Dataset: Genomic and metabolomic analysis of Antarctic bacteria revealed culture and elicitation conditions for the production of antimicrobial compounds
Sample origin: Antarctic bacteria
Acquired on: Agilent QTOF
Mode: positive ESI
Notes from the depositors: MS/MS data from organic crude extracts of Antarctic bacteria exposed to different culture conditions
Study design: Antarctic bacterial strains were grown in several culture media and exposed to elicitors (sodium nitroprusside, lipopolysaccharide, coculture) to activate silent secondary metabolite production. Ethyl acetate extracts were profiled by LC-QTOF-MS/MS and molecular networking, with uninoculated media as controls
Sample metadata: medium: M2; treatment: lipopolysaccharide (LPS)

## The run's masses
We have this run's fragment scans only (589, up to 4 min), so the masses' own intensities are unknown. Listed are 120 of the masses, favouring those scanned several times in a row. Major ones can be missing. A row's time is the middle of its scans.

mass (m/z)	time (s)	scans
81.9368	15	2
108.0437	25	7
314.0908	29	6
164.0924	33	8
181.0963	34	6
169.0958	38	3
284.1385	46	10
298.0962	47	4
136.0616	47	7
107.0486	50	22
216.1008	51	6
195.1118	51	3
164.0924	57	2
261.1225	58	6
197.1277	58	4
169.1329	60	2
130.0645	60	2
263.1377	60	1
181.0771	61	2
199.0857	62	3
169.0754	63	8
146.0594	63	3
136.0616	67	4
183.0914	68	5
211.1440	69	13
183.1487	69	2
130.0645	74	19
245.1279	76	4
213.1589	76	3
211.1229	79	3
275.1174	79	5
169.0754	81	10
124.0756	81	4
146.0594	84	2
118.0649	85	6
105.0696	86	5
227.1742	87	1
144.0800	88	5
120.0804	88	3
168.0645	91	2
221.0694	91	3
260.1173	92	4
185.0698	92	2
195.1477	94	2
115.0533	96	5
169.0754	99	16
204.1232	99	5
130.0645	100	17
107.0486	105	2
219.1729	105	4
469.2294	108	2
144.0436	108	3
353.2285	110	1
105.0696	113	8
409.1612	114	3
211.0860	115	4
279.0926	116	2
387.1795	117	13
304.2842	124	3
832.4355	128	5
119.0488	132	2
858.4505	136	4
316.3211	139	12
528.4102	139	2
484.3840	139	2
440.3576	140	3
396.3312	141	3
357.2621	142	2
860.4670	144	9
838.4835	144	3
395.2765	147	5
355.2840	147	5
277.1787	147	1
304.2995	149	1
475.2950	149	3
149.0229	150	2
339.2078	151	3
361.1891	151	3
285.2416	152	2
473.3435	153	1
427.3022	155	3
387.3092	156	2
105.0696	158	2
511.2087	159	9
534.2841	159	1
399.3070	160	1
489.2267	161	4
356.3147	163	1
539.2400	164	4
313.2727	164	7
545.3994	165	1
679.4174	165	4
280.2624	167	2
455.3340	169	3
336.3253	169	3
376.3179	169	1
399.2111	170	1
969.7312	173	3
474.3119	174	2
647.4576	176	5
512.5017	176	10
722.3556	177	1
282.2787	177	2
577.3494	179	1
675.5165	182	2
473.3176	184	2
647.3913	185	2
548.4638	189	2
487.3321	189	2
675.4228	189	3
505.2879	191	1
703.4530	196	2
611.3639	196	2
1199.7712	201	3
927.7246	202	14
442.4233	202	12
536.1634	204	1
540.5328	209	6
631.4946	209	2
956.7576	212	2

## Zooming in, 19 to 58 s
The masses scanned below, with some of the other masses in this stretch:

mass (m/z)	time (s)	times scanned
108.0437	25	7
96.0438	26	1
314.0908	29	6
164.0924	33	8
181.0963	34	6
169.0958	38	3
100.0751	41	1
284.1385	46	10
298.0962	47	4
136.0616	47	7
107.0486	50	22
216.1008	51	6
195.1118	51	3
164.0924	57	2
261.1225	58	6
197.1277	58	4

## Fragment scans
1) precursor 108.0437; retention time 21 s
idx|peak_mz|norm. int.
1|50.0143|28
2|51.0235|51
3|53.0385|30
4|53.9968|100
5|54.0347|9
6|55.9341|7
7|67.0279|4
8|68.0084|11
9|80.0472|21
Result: Ion formula C6H6NO+; adduct and structure open.
Fragment ions: 54.0347 = C3H4N+; 53.9968 = C2NO+; 53.0385 = C4H5+; 51.0235 = C4H3+

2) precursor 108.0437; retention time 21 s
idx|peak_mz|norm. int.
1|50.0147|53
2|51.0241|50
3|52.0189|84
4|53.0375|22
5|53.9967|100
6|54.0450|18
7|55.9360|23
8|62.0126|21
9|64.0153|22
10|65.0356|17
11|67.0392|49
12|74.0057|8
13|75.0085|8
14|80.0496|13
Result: C6H6NO+; most likely C6H5NO as [M+H]+. No structure assigned.
Fragment ions: 80.0496 = C5H6N+; 53.9967 = C2NO+; 53.0375 = C4H5+; 52.0189 = C3H2N+; 51.0241 = C4H3+
Chance of each structure for C6H5NO [M+H]+: 5-methylidenepyridin-2-one, C=C1C=CC(=O)N=C1: 0.06; 3-methylidenepyridin-2-one, C=C1C=CC=NC1=O: 0.05; not listed: 0.89

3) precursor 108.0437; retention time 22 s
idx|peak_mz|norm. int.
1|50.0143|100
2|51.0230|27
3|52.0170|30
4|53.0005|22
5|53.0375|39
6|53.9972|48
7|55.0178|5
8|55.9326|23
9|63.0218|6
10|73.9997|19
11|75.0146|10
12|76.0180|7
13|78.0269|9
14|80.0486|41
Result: Ion formula C6H6NO+; adduct and structure open.
Fragment ions: 80.0486 = C5H6N+; 63.0218 = C5H3+; 55.0178 = C3H3O+; 53.9972 = C2NO+; 53.0375 = C4H5+; 53.0005 = C3HO+; 51.0230 = C4H3+

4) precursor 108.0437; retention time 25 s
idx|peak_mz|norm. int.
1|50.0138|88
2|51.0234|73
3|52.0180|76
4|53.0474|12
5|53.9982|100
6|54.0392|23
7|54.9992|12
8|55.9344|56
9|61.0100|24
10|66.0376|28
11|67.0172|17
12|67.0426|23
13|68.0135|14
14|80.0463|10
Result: C6H6NO+; most likely C6H5NO as [M+H]+. No structure assigned.
Fragment ions: 68.0135 = C3H2NO+; 67.0172 = C4H3O+; 53.9982 = C2NO+; 52.0180 = C3H2N+; 51.0234 = C4H3+

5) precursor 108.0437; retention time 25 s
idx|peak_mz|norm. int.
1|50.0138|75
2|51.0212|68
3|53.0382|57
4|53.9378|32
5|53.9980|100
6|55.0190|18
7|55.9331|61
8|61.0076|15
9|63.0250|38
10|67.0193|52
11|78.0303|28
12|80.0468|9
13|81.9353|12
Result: Tentative composition C6H6NO+.
Fragment ions: 67.0193 = C4H3O+; 55.0190 = C3H3O+; 53.9980 = C2NO+; 53.0382 = C4H5+; 51.0212 = C4H3+

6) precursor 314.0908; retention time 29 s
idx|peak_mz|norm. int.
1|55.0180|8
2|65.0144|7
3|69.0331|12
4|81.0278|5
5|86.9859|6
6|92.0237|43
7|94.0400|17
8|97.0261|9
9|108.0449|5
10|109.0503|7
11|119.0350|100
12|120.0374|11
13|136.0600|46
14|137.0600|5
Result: C11H16N5O4S+; most likely C11H15N5O4S as [M+H]+. No structure assigned.
Fragment ions: 137.0600 = C8H9O2+; 108.0449 = C6H6NO+; 94.0400 = C4H4N3+; 92.0237 = C4H2N3+; 69.0331 = C4H5O+; 65.0144 = C3HN2+; 55.0180 = C3H3O+
Chance of each structure for C11H15N5O4S [M+H]+: 5'-Deoxy-5'-(methylsulfinyl)adenosine, C[S+]([O-])CC1OC(n2cnc3c(N)ncnc32)C(O)C1O: 0.21; not listed: 0.79

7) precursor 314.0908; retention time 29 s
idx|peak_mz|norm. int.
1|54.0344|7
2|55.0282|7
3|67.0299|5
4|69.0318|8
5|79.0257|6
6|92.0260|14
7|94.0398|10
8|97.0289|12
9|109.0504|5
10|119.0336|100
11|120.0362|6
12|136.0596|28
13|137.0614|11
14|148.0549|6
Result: C11H16N5O4S+; most likely C11H15N5O4S as [M+H]+. No structure assigned.
Fragment ions: 136.0596 = C4H10NO4+; 97.0289 = C5H5O2+; 94.0398 = C4H4N3+; 67.0299 = C3H3N2+; 55.0282 = C2H3N2+; 54.0344 = C3H4N+
Chance of each structure for C11H15N5O4S [M+H]+: 5'-Deoxy-5'-(methylsulfinyl)adenosine, C[S+]([O-])CC1OC(n2cnc3c(N)ncnc32)C(O)C1O: 0.21; not listed: 0.79

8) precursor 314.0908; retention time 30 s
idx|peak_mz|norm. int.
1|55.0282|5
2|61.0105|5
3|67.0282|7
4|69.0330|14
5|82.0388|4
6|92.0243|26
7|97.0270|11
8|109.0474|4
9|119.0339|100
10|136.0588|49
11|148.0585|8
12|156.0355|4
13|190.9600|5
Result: C11H16N5O4S+; most likely C11H15N5O4S as [M+H]+. No structure assigned.
Fragment ions: 97.0270 = C5H5O2+; 92.0243 = C4H2N3+; 82.0388 = C3H4N3+; 69.0330 = C4H5O+; 67.0282 = C3H3N2+; 61.0105 = C2H5S+; 55.0282 = C2H3N2+
Chance of each structure for C11H15N5O4S [M+H]+: 5'-Deoxy-5'-(methylsulfinyl)adenosine, C[S+]([O-])CC1OC(n2cnc3c(N)ncnc32)C(O)C1O: 0.21; not listed: 0.79

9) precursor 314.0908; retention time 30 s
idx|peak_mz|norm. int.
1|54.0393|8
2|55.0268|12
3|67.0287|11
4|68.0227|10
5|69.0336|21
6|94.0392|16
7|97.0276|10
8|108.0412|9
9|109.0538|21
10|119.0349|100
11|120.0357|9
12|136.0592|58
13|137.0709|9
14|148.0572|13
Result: C11H16N5O4S+; most likely C11H15N5O4S as [M+H]+. No structure assigned.
Fragment ions: 137.0709 = C7H9N2O+; 136.0592 = C4H10NO4+; 97.0276 = C5H5O2+; 94.0392 = C4H4N3+; 69.0336 = C4H5O+; 67.0287 = C3H3N2+
Chance of each structure for C11H15N5O4S [M+H]+: 5'-Deoxy-5'-(methylsulfinyl)adenosine, C[S+]([O-])CC1OC(n2cnc3c(N)ncnc32)C(O)C1O: 0.21; not listed: 0.79

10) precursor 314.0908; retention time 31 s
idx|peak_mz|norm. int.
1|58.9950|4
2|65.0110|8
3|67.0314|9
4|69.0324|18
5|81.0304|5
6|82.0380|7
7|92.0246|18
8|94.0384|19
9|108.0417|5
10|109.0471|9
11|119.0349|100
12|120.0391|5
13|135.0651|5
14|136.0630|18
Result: C11H16N5O4S+; most likely C11H15N5O4S as [M+H]+. No structure assigned.
Fragment ions: 94.0384 = C4H4N3+; 92.0246 = C4H2N3+; 69.0324 = C4H5O+; 58.9950 = C2H3S+
Chance of each structure for C11H15N5O4S [M+H]+: 5'-Deoxy-5'-(methylsulfinyl)adenosine, C[S+]([O-])CC1OC(n2cnc3c(N)ncnc32)C(O)C1O: 0.21; not listed: 0.79

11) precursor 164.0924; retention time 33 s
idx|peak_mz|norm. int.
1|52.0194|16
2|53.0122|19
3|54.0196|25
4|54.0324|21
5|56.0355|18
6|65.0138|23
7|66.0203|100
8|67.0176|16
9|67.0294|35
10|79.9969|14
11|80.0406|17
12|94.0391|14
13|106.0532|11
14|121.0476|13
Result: C7H10N5+; most likely C7H9N5 as [M+H]+. No structure assigned.
Fragment ions: 94.0391 = C4H4N3+; 67.0294 = C3H3N2+; 65.0138 = C3HN2+; 54.0324 = C3H4N+; 53.0122 = C2HN2+; 52.0194 = C3H2N+
Chance of each structure for C7H9N5 [M+H]+: 6-dimethylaminopurine, CN(C)c1ncnc2nc[nH]c12: 0.43; N,N-dimethylpurin-4-amine, CN(C)C12N=CN=CC1=NC=N2: 0.05; not listed: 0.52

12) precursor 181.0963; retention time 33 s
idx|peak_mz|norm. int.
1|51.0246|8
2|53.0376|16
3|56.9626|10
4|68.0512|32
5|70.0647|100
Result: Ion formula C9H13N2O2+; adduct and structure open.
Fragment ions: 70.0647 = C4H8N+; 53.0376 = C4H5+

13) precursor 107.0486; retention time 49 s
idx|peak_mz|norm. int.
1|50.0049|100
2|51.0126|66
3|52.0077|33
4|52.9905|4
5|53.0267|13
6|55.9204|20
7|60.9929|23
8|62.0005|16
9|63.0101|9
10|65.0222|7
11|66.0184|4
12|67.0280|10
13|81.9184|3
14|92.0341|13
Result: Tentative composition C7H7O+. A better scan would help confirm this. Much of the strong signal is not assigned to this ion.

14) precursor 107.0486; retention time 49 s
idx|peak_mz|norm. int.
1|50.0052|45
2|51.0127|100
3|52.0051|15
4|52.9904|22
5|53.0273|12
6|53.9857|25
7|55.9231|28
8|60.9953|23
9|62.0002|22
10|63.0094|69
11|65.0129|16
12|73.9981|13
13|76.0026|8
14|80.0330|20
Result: Tentative composition C7H7O+. A better scan would help confirm this. Much of the strong signal is not assigned to this ion.

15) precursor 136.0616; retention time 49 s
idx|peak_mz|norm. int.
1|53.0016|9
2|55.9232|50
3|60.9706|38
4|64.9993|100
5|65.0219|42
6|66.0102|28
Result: Tentative composition C5H6N5+. A better scan would help confirm this. Much of the strong signal is not assigned to this ion.

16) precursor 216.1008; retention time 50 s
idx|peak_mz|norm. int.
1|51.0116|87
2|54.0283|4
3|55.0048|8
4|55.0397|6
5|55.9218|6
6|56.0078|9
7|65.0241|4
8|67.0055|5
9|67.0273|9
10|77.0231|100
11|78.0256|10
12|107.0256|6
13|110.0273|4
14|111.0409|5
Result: Tentative composition C13H14NO2+. A better scan would help confirm this. Much of the strong signal is not assigned to this ion.

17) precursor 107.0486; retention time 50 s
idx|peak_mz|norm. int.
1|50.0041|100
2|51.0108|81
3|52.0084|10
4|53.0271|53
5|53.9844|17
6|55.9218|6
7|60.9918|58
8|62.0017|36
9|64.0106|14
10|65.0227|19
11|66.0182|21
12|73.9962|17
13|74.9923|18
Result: Tentative composition C7H7O+. A better scan would help confirm this. Much of the strong signal is not assigned to this ion.

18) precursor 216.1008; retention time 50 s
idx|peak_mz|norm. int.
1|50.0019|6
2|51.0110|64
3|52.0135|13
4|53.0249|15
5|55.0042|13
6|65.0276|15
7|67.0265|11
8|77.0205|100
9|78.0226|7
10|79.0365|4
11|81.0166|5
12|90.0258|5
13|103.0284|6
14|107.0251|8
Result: Tentative composition C13H14NO2+. A better scan would help confirm this. Much of the strong signal is not assigned to this ion.

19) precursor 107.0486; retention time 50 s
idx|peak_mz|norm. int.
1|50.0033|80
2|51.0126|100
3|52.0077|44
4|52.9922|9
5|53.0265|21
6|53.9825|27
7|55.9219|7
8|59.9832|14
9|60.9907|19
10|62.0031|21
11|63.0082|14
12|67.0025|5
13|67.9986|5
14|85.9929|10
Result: Tentative composition C7H7O+. A better scan would help confirm this. Much of the strong signal is not assigned to this ion.

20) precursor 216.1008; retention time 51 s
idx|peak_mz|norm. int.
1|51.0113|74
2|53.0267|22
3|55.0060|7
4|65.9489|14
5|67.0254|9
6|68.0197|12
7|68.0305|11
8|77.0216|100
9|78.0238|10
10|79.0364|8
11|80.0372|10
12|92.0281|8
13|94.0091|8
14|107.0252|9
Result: Tentative composition C13H14NO2+. A better scan would help confirm this. Much of the strong signal is not assigned to this ion.

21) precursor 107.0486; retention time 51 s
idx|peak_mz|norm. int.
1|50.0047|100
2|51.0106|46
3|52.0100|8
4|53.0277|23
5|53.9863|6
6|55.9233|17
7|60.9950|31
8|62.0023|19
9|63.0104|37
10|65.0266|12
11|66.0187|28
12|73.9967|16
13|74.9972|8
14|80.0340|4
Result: Tentative composition C7H7O+. A better scan would help confirm this. Much of the strong signal is not assigned to this ion.

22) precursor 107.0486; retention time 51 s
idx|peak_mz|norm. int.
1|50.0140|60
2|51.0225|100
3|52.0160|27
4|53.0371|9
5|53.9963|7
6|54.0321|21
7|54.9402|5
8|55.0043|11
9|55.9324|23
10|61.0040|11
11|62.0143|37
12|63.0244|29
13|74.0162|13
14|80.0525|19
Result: Ion formula C7H7O+; adduct and structure open. A better scan would help confirm this.
Fragment ions: 53.0371 = C4H5+; 51.0225 = C4H3+

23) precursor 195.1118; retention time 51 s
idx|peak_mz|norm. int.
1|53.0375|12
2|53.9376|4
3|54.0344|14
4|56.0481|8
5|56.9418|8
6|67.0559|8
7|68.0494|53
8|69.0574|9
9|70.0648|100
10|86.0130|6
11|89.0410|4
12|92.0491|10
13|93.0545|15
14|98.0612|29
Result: Likely O=C1C2CCCN2C(=O)C2CCCN12 or a close isomer (C10H14N2O2, [M+H]+).
Fragment ions: 98.0612 = C5H8NO+; 92.0491 = C6H6N+; 70.0648 = C4H8N+; 68.0494 = C4H6N+; 56.0481 = C3H6N+; 54.0344 = C3H4N+; 53.0375 = C4H5+

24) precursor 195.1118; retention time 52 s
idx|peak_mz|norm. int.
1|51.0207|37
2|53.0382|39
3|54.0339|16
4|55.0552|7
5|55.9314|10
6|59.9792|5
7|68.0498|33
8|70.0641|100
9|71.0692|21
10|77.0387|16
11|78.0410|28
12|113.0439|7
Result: [M+H]+ of C10H14N2O2; a weak lead is O=C1C2CCCN2C(=O)C2CCCN12 or something close to it.
Fragment ions: 77.0387 = C6H5+; 70.0641 = C4H8N+; 68.0498 = C4H6N+; 55.0552 = C4H7+; 54.0339 = C3H4N+; 53.0382 = C4H5+

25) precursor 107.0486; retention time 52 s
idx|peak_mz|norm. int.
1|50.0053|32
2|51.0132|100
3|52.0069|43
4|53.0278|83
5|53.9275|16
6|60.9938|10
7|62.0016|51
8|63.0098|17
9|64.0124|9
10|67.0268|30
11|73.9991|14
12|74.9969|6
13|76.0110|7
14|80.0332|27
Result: Tentative composition C7H7O+. A better scan would help confirm this. Much of the strong signal is not assigned to this ion.

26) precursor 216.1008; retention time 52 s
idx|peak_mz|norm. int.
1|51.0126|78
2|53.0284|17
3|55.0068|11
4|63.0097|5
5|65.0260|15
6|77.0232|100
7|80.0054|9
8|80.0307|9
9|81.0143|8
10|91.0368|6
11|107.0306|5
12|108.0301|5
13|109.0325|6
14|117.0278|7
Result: Tentative composition C13H14NO2+. A better scan would help confirm this. Much of the strong signal is not assigned to this ion.

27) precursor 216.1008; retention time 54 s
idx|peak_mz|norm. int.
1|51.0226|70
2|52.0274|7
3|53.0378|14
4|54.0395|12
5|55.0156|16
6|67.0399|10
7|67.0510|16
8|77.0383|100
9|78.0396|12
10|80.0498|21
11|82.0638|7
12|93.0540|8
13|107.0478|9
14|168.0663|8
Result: C13H14NO2+; most likely C13H13NO2 as [M+H]+. No structure assigned.
Fragment ions: 107.0478 = C7H7O+; 82.0638 = C5H8N+; 80.0498 = C5H6N+; 77.0383 = C6H5+; 53.0378 = C4H5+; 51.0226 = C4H3+
Chance of each structure for C13H13NO2 [M+H]+: phenyl 3-methyl-2H-pyridine-1-carboxylate, CC1=CC=CN(C(=O)Oc2ccccc2)C1: 0.07; O=C(Cc1ccccc1)N1OC2C=CC1C2: 0.04; not listed: 0.89

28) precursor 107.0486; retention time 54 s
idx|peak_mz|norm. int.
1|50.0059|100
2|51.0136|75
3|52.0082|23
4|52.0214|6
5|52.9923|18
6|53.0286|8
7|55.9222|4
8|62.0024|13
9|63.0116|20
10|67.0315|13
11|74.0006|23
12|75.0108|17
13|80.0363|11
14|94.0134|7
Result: Tentative composition C7H7O+. A better scan would help confirm this. Much of the strong signal is not assigned to this ion.

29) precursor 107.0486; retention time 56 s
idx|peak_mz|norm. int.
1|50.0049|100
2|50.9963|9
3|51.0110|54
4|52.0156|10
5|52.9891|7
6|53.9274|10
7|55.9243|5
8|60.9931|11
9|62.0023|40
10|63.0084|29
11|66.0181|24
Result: Tentative composition C7H7O+. A better scan would help confirm this. Much of the strong signal is not assigned to this ion.

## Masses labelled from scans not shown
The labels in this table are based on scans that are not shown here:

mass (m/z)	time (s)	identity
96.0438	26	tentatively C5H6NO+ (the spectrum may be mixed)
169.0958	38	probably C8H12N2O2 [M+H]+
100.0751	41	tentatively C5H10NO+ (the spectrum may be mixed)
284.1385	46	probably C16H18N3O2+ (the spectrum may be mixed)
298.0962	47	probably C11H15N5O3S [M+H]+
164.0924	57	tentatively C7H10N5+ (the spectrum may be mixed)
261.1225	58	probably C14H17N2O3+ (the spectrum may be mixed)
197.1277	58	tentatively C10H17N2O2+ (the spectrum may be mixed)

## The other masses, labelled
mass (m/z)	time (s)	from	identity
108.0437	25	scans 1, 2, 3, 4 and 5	probably C6H5NO [M+H]+
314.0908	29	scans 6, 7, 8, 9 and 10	probably C11H15N5O4S [M+H]+
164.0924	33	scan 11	probably C7H9N5 [M+H]+
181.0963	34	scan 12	C9H13N2O2+
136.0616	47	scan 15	tentatively C5H6N5+ (the spectrum may be mixed)
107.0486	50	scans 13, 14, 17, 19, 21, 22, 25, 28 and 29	tentatively C7H7O+ (the spectrum may be mixed)
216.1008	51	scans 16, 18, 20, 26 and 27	probably C13H13NO2 [M+H]+
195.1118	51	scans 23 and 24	likely O=C1C2CCCN2C(=O)C2CCCN12 or an isomer, C10H14N2O2 [M+H]+